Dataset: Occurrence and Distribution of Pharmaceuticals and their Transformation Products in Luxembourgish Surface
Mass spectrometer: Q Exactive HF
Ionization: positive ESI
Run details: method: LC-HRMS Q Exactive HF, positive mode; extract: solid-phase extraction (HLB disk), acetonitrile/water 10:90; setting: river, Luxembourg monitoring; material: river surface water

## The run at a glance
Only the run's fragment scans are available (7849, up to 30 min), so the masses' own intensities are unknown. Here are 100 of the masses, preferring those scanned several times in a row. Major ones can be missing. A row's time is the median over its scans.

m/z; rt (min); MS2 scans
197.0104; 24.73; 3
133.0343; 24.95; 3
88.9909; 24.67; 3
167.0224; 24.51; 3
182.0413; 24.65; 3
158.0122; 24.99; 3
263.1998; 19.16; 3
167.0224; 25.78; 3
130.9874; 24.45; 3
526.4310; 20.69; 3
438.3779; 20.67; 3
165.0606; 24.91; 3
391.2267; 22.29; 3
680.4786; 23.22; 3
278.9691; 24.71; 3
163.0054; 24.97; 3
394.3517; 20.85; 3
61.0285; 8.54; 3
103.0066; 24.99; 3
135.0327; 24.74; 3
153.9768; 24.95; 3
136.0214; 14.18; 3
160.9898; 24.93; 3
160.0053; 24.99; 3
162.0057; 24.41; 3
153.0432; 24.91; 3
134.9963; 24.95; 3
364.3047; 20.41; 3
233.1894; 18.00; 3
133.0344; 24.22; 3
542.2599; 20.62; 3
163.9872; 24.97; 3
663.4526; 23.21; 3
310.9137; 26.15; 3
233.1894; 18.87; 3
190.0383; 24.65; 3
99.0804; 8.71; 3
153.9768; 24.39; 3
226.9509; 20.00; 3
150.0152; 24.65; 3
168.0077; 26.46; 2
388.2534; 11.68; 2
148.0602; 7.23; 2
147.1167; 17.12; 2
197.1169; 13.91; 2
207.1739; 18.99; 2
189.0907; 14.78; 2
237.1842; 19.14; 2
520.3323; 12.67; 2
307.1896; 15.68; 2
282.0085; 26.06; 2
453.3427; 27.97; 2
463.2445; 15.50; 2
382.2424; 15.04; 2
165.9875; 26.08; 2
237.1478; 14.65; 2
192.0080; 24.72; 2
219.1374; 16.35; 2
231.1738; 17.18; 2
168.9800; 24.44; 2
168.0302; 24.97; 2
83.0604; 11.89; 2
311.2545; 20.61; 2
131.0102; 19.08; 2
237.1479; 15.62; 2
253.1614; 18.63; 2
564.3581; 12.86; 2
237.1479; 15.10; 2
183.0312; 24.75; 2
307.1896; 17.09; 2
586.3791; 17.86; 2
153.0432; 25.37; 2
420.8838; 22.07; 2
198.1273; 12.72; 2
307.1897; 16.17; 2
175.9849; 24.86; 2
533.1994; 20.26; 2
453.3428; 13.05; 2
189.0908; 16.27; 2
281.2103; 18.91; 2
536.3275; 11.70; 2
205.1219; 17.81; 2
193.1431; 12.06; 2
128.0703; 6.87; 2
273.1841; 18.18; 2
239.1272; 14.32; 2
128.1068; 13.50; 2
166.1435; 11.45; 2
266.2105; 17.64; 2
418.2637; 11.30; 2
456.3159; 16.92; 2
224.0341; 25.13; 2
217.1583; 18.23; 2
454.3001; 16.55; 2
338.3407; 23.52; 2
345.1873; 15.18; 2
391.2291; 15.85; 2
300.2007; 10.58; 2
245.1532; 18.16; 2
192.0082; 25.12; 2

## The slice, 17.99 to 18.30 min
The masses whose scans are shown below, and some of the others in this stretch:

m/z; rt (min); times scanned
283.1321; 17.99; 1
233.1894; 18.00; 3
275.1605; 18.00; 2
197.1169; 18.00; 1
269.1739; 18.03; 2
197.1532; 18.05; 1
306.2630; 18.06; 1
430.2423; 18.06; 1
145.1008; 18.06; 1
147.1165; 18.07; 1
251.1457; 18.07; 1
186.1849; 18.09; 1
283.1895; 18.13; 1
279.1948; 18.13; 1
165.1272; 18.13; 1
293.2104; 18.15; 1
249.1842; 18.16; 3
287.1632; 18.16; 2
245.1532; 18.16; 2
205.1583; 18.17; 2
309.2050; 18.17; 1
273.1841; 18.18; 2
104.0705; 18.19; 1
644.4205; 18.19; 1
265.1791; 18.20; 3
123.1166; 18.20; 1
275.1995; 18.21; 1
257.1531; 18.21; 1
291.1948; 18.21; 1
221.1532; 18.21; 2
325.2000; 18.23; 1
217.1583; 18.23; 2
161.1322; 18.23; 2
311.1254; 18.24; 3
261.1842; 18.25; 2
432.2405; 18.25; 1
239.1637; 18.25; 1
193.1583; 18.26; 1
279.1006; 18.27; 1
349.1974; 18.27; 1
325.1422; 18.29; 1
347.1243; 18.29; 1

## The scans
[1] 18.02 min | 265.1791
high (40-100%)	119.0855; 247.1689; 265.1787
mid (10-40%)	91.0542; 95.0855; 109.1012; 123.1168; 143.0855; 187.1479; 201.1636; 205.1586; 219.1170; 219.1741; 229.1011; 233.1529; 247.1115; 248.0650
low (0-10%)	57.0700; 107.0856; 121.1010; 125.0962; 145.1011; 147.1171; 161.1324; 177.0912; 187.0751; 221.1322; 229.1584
Composition C16H25O3+; not identified further. (p = 1.00).
Peak formulas, by exact mass: 57.0700 C4H9+; 91.0542 C7H7+; 95.0855 C7H11+; 107.0856 C8H11+; 109.1012 C8H13+; 119.0855 C9H11+; 121.1010 C9H13+; 123.1168 C9H15+; 125.0962 C8H13O+; 143.0855 C11H11+; 145.1011 C11H13+; 147.1171 C11H15+; 161.1324 C12H17+; 177.0912 C11H13O2+ loss of C5H12O; 187.1479 C14H19+ loss of C2H6O3; 201.1636 C15H21+ loss of CH2O2 + H2O; 205.1586 C14H21O+ loss of C2H4O2; 219.1741 C15H23O+ loss of CH2O2; 229.1584 C16H21O+ loss of 2 H2O; 233.1529 C15H21O2+ loss of CH4O; 247.1689 C16H23O2+ loss of H2O; 265.1787 C16H25O3+ precursor

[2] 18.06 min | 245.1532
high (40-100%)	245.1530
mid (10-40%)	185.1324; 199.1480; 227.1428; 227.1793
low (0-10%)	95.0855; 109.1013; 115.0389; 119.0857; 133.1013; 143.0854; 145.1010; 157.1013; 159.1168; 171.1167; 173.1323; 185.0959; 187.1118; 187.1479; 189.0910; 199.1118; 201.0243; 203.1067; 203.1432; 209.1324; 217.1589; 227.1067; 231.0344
Composition C16H21O2+; not identified further. (p = 1.00).
Peak formulas, by exact mass: 95.0855 C7H11+; 109.1013 C8H13+; 119.0857 C9H11+; 133.1013 C10H13+; 143.0854 C11H11+; 145.1010 C11H13+; 157.1013 C12H13+ loss of C4H8O2; 159.1168 C12H15+ loss of C4H6O2; 171.1167 C13H15+ loss of C3H6O2; 173.1323 C13H17+ loss of C3H4O2; 185.0959 C13H13O+ loss of C3H8O; 185.1324 C14H17+ loss of C2H4O2; 187.1118 C13H15O+ loss of C3H6O; 187.1479 C14H19+ loss of C2H2O2; 189.0910 C12H13O2+ loss of C4H8; 199.1118 C14H15O+ loss of C2H6O; 199.1480 C15H19+ loss of CH2O2; 203.1067 C13H15O2+ loss of C3H6; 203.1432 C14H19O+ loss of C2H2O; 209.1324 C16H17+ loss of 2 H2O; 217.1589 C15H21O+ loss of CO; 227.1428 C16H19O+ loss of H2O; 245.1530 C16H21O2+ precursor

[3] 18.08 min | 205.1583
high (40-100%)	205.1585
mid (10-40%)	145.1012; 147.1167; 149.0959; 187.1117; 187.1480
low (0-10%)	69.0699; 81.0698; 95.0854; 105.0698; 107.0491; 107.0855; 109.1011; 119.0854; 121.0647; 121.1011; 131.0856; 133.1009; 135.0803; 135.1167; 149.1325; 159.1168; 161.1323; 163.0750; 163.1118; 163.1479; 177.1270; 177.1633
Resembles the [M+H]+ spectrum of b-Caryophyllene oxide (C=C1CCC2OC2(C)CCC2C1CC2(C)C, m/z 221.1900); the precursor differs by -CH4. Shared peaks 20, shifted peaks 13. That gives C14H20O ([M+H]+). Treat the relationship as a lead only.
Peak formulas, by exact mass: 69.0699 C5H9+; 81.0698 C6H9+; 95.0854 C7H11+; 105.0698 C8H9+; 107.0491 C7H7O+ loss of C7H14; 107.0855 C8H11+ loss of C6H10O; 109.1011 C8H13+ loss of C6H8O; 119.0854 C9H11+ loss of C5H10O; 121.0647 C8H9O+ loss of C6H12; 121.1011 C9H13+ loss of C5H8O; 131.0856 C10H11+ loss of C4H10O; 133.1009 C10H13+ loss of C4H8O; 135.0803 C9H11O+ loss of C5H10; 135.1167 C10H15+ loss of C4H6O; 145.1012 C11H13+ loss of C3H8O; 147.1167 C11H15+ loss of C3H6O; 149.0959 C10H13O+ loss of C4H8; 149.1325 C11H17+ loss of C3H4O; 159.1168 C12H15+ loss of C2H6O; 161.1323 C12H17+ loss of C2H4O; 163.1118 C11H15O+ loss of C3H6; 163.1479 C12H19+ loss of C2H2O; 177.1633 C13H21+ loss of CO; 187.1480 C14H19+ loss of H2O; 205.1585 C14H21O+ precursor

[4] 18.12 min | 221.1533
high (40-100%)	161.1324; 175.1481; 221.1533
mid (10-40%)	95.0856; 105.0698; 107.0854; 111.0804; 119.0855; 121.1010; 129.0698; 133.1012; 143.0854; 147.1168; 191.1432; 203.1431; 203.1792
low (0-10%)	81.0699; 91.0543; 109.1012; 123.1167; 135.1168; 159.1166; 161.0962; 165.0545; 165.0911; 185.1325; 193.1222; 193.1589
Composition C14H21O2+; not identified further. (p = 1.00).
Peak formulas, by exact mass: 81.0699 C6H9+; 91.0543 C7H7+; 95.0856 C7H11+; 105.0698 C8H9+; 107.0854 C8H11+; 109.1012 C8H13+; 111.0804 C7H11O+; 119.0855 C9H11+; 121.1010 C9H13+; 123.1167 C9H15+ loss of C5H6O2; 133.1012 C10H13+ loss of C4H8O2; 135.1168 C10H15+ loss of C4H6O2; 143.0854 C11H11+; 147.1168 C11H15+ loss of C3H6O2; 159.1166 C12H15+ loss of C2H6O2; 161.0962 C11H13O+ loss of C3H8O; 161.1324 C12H17+ loss of C2H4O2; 165.0911 C10H13O2+ loss of C4H8; 175.1481 C13H19+ loss of CH2O2; 185.1325 C14H17+ loss of 2 H2O; 191.1432 C13H19O+ loss of CH2O; 193.1222 C12H17O2+ loss of C2H4; 193.1589 C13H21O+ loss of CO; 203.1431 C14H19O+ loss of H2O; 221.1533 C14H21O2+ precursor

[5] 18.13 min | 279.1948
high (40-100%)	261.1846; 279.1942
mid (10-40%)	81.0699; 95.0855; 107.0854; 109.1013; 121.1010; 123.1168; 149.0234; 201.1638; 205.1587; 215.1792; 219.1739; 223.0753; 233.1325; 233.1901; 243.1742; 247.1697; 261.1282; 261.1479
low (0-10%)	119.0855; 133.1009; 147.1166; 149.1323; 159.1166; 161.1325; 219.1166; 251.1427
Composition C17H27O3+; not identified further. (p = 0.99).
Peak formulas, by exact mass: 81.0699 C6H9+; 95.0855 C7H11+; 107.0854 C8H11+; 109.1013 C8H13+; 119.0855 C9H11+; 121.1010 C9H13+; 123.1168 C9H15+; 133.1009 C10H13+; 147.1166 C11H15+; 149.1323 C11H17+; 159.1166 C12H15+; 161.1325 C12H17+; 201.1638 C15H21+ loss of C2H6O3; 205.1587 C14H21O+ loss of C3H6O2; 215.1792 C16H23+ loss of CH2O2 + H2O; 219.1739 C15H23O+ loss of C2H4O2; 233.1901 C16H25O+ loss of CH2O2; 243.1742 C17H23O+ loss of 2 H2O; 247.1697 C16H23O2+ loss of CH4O; 261.1846 C17H25O2+ loss of H2O; 279.1942 C17H27O3+ precursor

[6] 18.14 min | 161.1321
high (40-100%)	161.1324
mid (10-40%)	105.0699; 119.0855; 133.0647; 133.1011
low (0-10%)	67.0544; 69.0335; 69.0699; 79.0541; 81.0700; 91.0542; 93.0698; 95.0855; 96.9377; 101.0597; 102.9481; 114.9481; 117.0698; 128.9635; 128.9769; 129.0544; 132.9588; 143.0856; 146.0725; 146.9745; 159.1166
Composition C12H17+; not identified further. (p = 1.00).
Chance of each structure for C12H18O [M+H-H2O]+: 1-ethenyl-2-methyl-5-prop-1-en-2-ylcyclohex-2-en-1-ol, C=CC1(O)CC(C(=C)C)CC=C1C, p=0.06; 3-(6,6-dimethyl-2-bicyclo[3.1.1]hept-2-enyl)prop-2-en-1-ol, CC1(C)C2CC=C(C=CCO)C1C2, p=0.04; something else, p=0.90
Peak formulas, by exact mass: 69.0699 C5H9+ loss of C7H8; 79.0541 C6H7+ loss of C6H10; 81.0700 C6H9+ loss of C6H8; 91.0542 C7H7+ loss of C5H10; 93.0698 C7H9+ loss of C5H8; 105.0699 C8H9+ loss of C4H8; 117.0698 C9H9+ loss of C3H8; 119.0855 C9H11+ loss of C3H6; 133.1011 C10H13+ loss of C2H4; 161.1324 C12H17+ precursor

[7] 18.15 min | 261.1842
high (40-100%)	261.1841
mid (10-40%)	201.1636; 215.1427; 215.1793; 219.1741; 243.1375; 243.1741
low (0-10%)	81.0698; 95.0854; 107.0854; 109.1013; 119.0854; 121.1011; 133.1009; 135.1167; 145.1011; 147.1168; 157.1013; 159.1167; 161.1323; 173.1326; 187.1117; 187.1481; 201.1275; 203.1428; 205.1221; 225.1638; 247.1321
Composition C17H25O2+; not identified further. (p = 0.99).
Peak formulas, by exact mass: 81.0698 C6H9+; 95.0854 C7H11+; 107.0854 C8H11+; 109.1013 C8H13+; 119.0854 C9H11+; 121.1011 C9H13+; 133.1009 C10H13+; 135.1167 C10H15+; 145.1011 C11H13+; 147.1168 C11H15+; 157.1013 C12H13+; 159.1167 C12H15+; 161.1323 C12H17+; 173.1326 C13H17+ loss of C4H8O2; 187.1117 C13H15O+ loss of C4H10O; 187.1481 C14H19+ loss of C3H6O2; 201.1275 C14H17O+ loss of C3H8O; 201.1636 C15H21+ loss of C2H4O2; 203.1428 C14H19O+ loss of C3H6O; 205.1221 C13H17O2+ loss of C4H8; 215.1427 C15H19O+ loss of C2H6O; 215.1793 C16H23+ loss of CH2O2; 219.1741 C15H23O+ loss of C2H2O; 225.1638 C17H21+ loss of 2 H2O; 243.1741 C17H23O+ loss of H2O; 261.1841 C17H25O2+ precursor

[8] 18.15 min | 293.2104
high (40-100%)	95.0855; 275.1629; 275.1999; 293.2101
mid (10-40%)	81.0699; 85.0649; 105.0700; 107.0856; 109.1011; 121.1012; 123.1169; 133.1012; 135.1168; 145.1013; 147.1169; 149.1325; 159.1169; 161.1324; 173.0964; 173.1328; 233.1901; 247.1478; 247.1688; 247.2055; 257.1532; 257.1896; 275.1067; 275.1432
Composition C18H29O3+; not identified further. (p = 0.99).
Peak formulas, by exact mass: 81.0699 C6H9+; 85.0649 C5H9O+; 95.0855 C7H11+; 105.0700 C8H9+; 107.0856 C8H11+; 109.1011 C8H13+; 121.1012 C9H13+; 123.1169 C9H15+; 133.1012 C10H13+; 135.1168 C10H15+; 145.1013 C11H13+; 147.1169 C11H15+; 149.1325 C11H17+; 159.1169 C12H15+; 161.1324 C12H17+; 173.1328 C13H17+; 233.1901 C16H25O+ loss of C2H4O2; 247.1688 C16H23O2+ loss of C2H6O; 247.2055 C17H27O+ loss of CH2O2; 257.1896 C18H25O+ loss of 2 H2O; 275.1999 C18H27O2+ loss of H2O; 293.2101 C18H29O3+ precursor

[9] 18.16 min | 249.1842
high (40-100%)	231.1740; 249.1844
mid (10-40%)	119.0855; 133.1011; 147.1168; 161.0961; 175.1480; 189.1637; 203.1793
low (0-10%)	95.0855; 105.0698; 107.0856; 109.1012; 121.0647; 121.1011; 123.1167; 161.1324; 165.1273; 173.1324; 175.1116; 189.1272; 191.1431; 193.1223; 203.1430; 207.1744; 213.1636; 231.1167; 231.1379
Composition C16H25O2+; not identified further. (p = 1.00).
Peak formulas, by exact mass: 95.0855 C7H11+; 105.0698 C8H9+; 107.0856 C8H11+; 109.1012 C8H13+; 119.0855 C9H11+; 121.0647 C8H9O+; 121.1011 C9H13+; 123.1167 C9H15+; 133.1011 C10H13+; 147.1168 C11H15+; 161.0961 C11H13O+ loss of C5H12O; 161.1324 C12H17+ loss of C4H8O2; 165.1273 C11H17O+ loss of C5H8O; 173.1324 C13H17+ loss of C3H8O2; 175.1116 C12H15O+ loss of C4H10O; 175.1480 C13H19+ loss of C3H6O2; 189.1272 C13H17O+ loss of C3H8O; 189.1637 C14H21+ loss of C2H4O2; 191.1431 C13H19O+ loss of C3H6O; 193.1223 C12H17O2+ loss of C4H8; 203.1430 C14H19O+ loss of C2H6O; 203.1793 C15H23+ loss of CH2O2; 207.1744 C14H23O+ loss of C2H2O; 213.1636 C16H21+ loss of 2 H2O; 231.1740 C16H23O+ loss of H2O; 249.1844 C16H25O2+ precursor

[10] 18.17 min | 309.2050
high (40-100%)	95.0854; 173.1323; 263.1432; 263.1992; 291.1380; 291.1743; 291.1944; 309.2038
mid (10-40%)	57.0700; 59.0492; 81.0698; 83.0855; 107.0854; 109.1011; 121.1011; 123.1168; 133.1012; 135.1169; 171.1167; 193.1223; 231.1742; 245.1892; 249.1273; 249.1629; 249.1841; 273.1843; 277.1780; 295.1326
Composition C18H29O4+; not identified further. (p = 0.99).
Peak formulas, by exact mass: 57.0700 C4H9+; 59.0492 C3H7O+; 81.0698 C6H9+; 83.0855 C6H11+; 95.0854 C7H11+; 107.0854 C8H11+; 109.1011 C8H13+; 121.1011 C9H13+; 123.1168 C9H15+; 133.1012 C10H13+; 135.1169 C10H15+; 173.1323 C13H17+; 193.1223 C12H17O2+; 231.1742 C16H23O+ loss of C2H6O3; 245.1892 C17H25O+ loss of CH2O2 + H2O; 249.1841 C16H25O2+ loss of C2H4O2; 263.1992 C17H27O2+ loss of CH2O2; 273.1843 C18H25O2+ loss of 2 H2O; 277.1780 C17H25O3+ loss of CH4O; 291.1944 C18H27O3+ loss of H2O; 309.2038 C18H29O4+ precursor

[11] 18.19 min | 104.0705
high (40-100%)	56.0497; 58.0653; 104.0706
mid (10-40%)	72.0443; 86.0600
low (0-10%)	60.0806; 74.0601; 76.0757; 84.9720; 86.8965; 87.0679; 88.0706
Composition C4H10NO2+; not identified further. (p = 1.00).
Peak formulas, by exact mass: 56.0497 C3H6N+ loss of CH4O2; 58.0653 C3H8N+ loss of CH2O2; 72.0443 C3H6NO+ loss of CH4O; 74.0601 C3H8NO+ loss of CH2O; 76.0757 C3H10NO+ loss of CO; 86.0600 C4H8NO+ loss of H2O; 104.0706 C4H10NO2+ precursor

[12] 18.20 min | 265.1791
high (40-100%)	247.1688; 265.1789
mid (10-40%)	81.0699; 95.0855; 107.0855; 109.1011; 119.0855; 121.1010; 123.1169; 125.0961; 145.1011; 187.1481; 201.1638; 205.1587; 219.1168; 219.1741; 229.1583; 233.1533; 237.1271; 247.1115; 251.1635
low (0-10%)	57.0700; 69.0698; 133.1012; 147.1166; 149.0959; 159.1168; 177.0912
Composition C16H25O3+; not identified further. (p = 0.99).
Peak formulas, by exact mass: 57.0700 C4H9+; 69.0698 C5H9+; 81.0699 C6H9+; 95.0855 C7H11+; 107.0855 C8H11+; 109.1011 C8H13+; 119.0855 C9H11+; 121.1010 C9H13+; 123.1169 C9H15+; 125.0961 C8H13O+; 133.1012 C10H13+; 145.1011 C11H13+; 147.1166 C11H15+; 149.0959 C10H13O+; 159.1168 C12H15+; 177.0912 C11H13O2+ loss of C5H12O; 187.1481 C14H19+ loss of C2H6O3; 201.1638 C15H21+ loss of CH2O2 + H2O; 205.1587 C14H21O+ loss of C2H4O2; 219.1741 C15H23O+ loss of CH2O2; 229.1583 C16H21O+ loss of 2 H2O; 233.1533 C15H21O2+ loss of CH4O; 247.1688 C16H23O2+ loss of H2O; 251.1635 C15H23O3+ loss of CH2; 265.1789 C16H25O3+ precursor

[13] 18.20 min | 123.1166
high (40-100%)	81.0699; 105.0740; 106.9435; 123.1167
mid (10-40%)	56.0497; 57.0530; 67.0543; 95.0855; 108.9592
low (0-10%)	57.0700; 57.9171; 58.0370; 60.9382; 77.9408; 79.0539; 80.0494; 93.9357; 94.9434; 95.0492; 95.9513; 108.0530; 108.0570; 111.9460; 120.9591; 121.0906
Composition C9H15+; not identified further. (p = 0.99).
Peak formulas, by exact mass: 57.0700 C4H9+ loss of C5H6; 67.0543 C5H7+ loss of C4H8; 79.0539 C6H7+ loss of C3H8; 81.0699 C6H9+ loss of C3H6; 95.0855 C7H11+ loss of C2H4; 123.1167 C9H15+ precursor

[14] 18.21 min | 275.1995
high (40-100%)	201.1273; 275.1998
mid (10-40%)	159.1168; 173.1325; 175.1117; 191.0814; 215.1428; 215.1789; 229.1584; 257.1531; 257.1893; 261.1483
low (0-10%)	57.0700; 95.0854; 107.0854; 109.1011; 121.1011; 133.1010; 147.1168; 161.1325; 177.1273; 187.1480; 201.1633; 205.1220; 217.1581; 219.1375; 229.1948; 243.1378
Composition C18H27O2+; not identified further. (p = 1.00).
Peak formulas, by exact mass: 57.0700 C4H9+; 95.0854 C7H11+; 107.0854 C8H11+; 109.1011 C8H13+; 121.1011 C9H13+; 133.1010 C10H13+; 147.1168 C11H15+; 159.1168 C12H15+; 161.1325 C12H17+; 173.1325 C13H17+; 175.1117 C12H15O+; 177.1273 C12H17O+ loss of C6H10O; 187.1480 C14H19+ loss of C4H8O2; 201.1273 C14H17O+ loss of C4H10O; 201.1633 C15H21+ loss of C3H6O2; 205.1220 C13H17O2+ loss of C5H10; 215.1428 C15H19O+ loss of C3H8O; 215.1789 C16H23+ loss of C2H4O2; 217.1581 C15H21O+ loss of C3H6O; 219.1375 C14H19O2+ loss of C4H8; 229.1584 C16H21O+ loss of C2H6O; 229.1948 C17H25+ loss of CH2O2; 257.1893 C18H25O+ loss of H2O; 275.1998 C18H27O2+ precursor

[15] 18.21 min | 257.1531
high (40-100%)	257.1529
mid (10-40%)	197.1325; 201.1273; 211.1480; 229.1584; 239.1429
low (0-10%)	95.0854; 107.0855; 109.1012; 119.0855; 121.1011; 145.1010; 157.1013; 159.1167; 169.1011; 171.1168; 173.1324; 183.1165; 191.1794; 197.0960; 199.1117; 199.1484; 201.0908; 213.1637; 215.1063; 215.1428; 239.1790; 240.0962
Composition C17H21O2+; not identified further. (p = 0.99).
Peak formulas, by exact mass: 95.0854 C7H11+; 107.0855 C8H11+; 109.1012 C8H13+; 119.0855 C9H11+; 121.1011 C9H13+; 145.1010 C11H13+; 157.1013 C12H13+; 159.1167 C12H15+ loss of C5H6O2; 169.1011 C13H13+ loss of C4H8O2; 171.1168 C13H15+ loss of C4H6O2; 173.1324 C13H17+ loss of C4H4O2; 183.1165 C14H15+ loss of C3H6O2; 197.0960 C14H13O+ loss of C3H8O; 197.1325 C15H17+ loss of C2H4O2; 199.1117 C14H15O+ loss of C3H6O; 199.1484 C15H19+ loss of C2H2O2; 201.0908 C13H13O2+ loss of C4H8; 201.1273 C14H17O+ loss of C3H4O; 211.1480 C16H19+ loss of CH2O2; 213.1637 C16H21+ loss of CO2; 215.1063 C14H15O2+ loss of C3H6; 215.1428 C15H19O+ loss of C2H2O; 229.1584 C16H21O+ loss of CO; 239.1429 C17H19O+ loss of H2O; 257.1529 C17H21O2+ precursor

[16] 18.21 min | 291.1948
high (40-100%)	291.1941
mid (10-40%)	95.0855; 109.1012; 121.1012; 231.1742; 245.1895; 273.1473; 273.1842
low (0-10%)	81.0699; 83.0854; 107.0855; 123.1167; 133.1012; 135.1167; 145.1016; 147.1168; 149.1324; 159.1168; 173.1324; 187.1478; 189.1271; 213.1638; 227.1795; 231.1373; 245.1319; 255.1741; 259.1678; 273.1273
Composition C18H27O3+; not identified further. (p = 0.99).
Peak formulas, by exact mass: 81.0699 C6H9+; 83.0854 C6H11+; 95.0855 C7H11+; 107.0855 C8H11+; 109.1012 C8H13+; 121.1012 C9H13+; 123.1167 C9H15+; 133.1012 C10H13+; 135.1167 C10H15+; 145.1016 C11H13+; 147.1168 C11H15+; 149.1324 C11H17+; 159.1168 C12H15+; 173.1324 C13H17+; 187.1478 C14H19+; 189.1271 C13H17O+; 213.1638 C16H21+ loss of C2H6O3; 227.1795 C17H23+ loss of CH2O2 + H2O; 231.1373 C15H19O2+ loss of C3H8O; 231.1742 C16H23O+ loss of C2H4O2; 245.1895 C17H25O+ loss of CH2O2; 255.1741 C18H23O+ loss of 2 H2O; 259.1678 C17H23O2+ loss of CH4O; 273.1842 C18H25O2+ loss of H2O; 291.1941 C18H27O3+ precursor

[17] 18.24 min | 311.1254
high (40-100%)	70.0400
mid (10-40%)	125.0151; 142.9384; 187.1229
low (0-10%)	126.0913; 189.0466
Tentative composition C17H20NaO4+. This ion alone may not settle the call.

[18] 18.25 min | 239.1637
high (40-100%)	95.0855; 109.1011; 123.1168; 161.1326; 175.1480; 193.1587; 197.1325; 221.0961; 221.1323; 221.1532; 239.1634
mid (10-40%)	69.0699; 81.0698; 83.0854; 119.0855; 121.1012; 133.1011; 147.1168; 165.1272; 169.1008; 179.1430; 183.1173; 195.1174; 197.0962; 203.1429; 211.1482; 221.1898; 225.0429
C14H23O3+; most likely C14H22O3 as [M+H]+. No structure assigned. (p = 0.84).
Peak formulas, by exact mass: 69.0699 C5H9+; 81.0698 C6H9+; 83.0854 C6H11+; 95.0855 C7H11+; 109.1011 C8H13+; 119.0855 C9H11+; 121.1012 C9H13+; 123.1168 C9H15+; 133.1011 C10H13+; 147.1168 C11H15+ loss of C3H8O3; 161.1326 C12H17+ loss of C2H6O3; 165.1272 C11H17O+ loss of C3H6O2; 169.1008 C13H13+; 175.1480 C13H19+ loss of CH2O2 + H2O; 179.1430 C12H19O+ loss of C2H4O2; 193.1587 C13H21O+ loss of CH2O2; 203.1429 C14H19O+ loss of 2 H2O; 221.1532 C14H21O2+ loss of H2O; 239.1634 C14H23O3+ precursor

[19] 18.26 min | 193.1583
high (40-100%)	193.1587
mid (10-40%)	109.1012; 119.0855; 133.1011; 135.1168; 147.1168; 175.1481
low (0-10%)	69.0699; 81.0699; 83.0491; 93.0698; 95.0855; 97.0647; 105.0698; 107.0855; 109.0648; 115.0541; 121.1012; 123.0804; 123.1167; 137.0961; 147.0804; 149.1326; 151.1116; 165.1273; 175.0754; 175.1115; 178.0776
Composition C13H21O+; not identified further. (p = 0.99).
Peak formulas, by exact mass: 69.0699 C5H9+; 81.0699 C6H9+; 83.0491 C5H7O+; 93.0698 C7H9+; 95.0855 C7H11+ loss of C6H10O; 97.0647 C6H9O+ loss of C7H12; 105.0698 C8H9+ loss of C5H12O; 107.0855 C8H11+ loss of C5H10O; 109.0648 C7H9O+ loss of C6H12; 109.1012 C8H13+ loss of C5H8O; 119.0855 C9H11+ loss of C4H10O; 121.1012 C9H13+ loss of C4H8O; 123.0804 C8H11O+ loss of C5H10; 123.1167 C9H15+ loss of C4H6O; 133.1011 C10H13+ loss of C3H8O; 135.1168 C10H15+ loss of C3H6O; 137.0961 C9H13O+ loss of C4H8; 147.1168 C11H15+ loss of C2H6O; 149.1326 C11H17+ loss of C2H4O; 151.1116 C10H15O+ loss of C3H6; 165.1273 C11H17O+ loss of C2H4; 175.1481 C13H19+ loss of H2O; 193.1587 C13H21O+ precursor

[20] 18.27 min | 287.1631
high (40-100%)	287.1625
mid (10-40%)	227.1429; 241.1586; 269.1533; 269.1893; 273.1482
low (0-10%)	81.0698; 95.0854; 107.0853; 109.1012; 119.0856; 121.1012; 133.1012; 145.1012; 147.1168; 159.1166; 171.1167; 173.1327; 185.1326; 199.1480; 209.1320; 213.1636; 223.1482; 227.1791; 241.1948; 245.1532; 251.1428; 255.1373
Composition C18H23O3+; not identified further. (p = 1.00).
Peak formulas, by exact mass: 81.0698 C6H9+; 95.0854 C7H11+; 107.0853 C8H11+; 109.1012 C8H13+; 119.0856 C9H11+; 121.1012 C9H13+; 133.1012 C10H13+; 145.1012 C11H13+; 147.1168 C11H15+; 159.1166 C12H15+; 171.1167 C13H15+; 173.1327 C13H17+; 185.1326 C14H17+; 199.1480 C15H19+ loss of C3H4O3; 209.1320 C16H17+ loss of C2H6O3; 213.1636 C16H21+ loss of C2H2O3; 223.1482 C17H19+ loss of CH2O2 + H2O; 227.1429 C16H19O+ loss of C2H4O2; 241.1586 C17H21O+ loss of CH2O2; 245.1532 C16H21O2+ loss of C2H2O; 251.1428 C18H19O+ loss of 2 H2O; 255.1373 C17H19O2+ loss of CH4O; 269.1533 C18H21O2+ loss of H2O; 273.1482 C17H21O3+ loss of CH2; 287.1625 C18H23O3+ precursor

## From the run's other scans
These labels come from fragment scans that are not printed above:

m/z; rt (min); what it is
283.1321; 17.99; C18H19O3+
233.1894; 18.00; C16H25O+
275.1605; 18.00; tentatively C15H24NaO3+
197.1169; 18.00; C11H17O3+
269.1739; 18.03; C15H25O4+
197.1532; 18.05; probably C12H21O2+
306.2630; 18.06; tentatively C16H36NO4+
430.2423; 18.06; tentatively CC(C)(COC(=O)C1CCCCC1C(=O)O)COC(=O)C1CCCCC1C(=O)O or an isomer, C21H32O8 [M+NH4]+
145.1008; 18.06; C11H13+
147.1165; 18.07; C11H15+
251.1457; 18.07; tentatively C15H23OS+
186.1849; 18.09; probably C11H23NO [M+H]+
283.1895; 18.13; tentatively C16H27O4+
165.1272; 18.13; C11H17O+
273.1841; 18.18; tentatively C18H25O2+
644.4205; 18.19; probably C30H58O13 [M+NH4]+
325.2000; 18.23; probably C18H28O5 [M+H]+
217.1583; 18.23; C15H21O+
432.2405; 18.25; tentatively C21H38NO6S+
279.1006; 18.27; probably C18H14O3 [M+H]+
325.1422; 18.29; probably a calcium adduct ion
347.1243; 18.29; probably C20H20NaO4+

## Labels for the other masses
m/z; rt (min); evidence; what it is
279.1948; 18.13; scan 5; C17H27O3+
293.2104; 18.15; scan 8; C18H29O3+
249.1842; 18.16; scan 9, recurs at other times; C16H25O2+ (perhaps background, or a peak's tail)
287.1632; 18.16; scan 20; C18H23O3+
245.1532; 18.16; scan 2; C16H21O2+
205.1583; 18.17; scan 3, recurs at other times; probably C14H20O [M+H]+ (perhaps background, or a peak's tail)
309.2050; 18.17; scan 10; C18H29O4+
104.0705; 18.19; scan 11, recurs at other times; C4H10NO2+ (perhaps background, or a peak's tail)
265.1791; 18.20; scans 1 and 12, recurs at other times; C16H25O3+ (perhaps background, or a peak's tail)
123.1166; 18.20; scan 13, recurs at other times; C9H15+ (perhaps background, or a peak's tail)
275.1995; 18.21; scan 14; C18H27O2+
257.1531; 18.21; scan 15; C17H21O2+
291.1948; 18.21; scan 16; C18H27O3+
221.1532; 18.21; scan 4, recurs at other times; C14H21O2+ (perhaps background, or a peak's tail)
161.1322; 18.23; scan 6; C12H17+
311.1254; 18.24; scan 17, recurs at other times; tentatively C17H20NaO4+ (perhaps background, or a peak's tail)
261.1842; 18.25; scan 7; C17H25O2+
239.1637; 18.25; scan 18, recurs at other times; probably C14H22O3 [M+H]+ (perhaps background, or a peak's tail)
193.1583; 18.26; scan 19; C13H21O+
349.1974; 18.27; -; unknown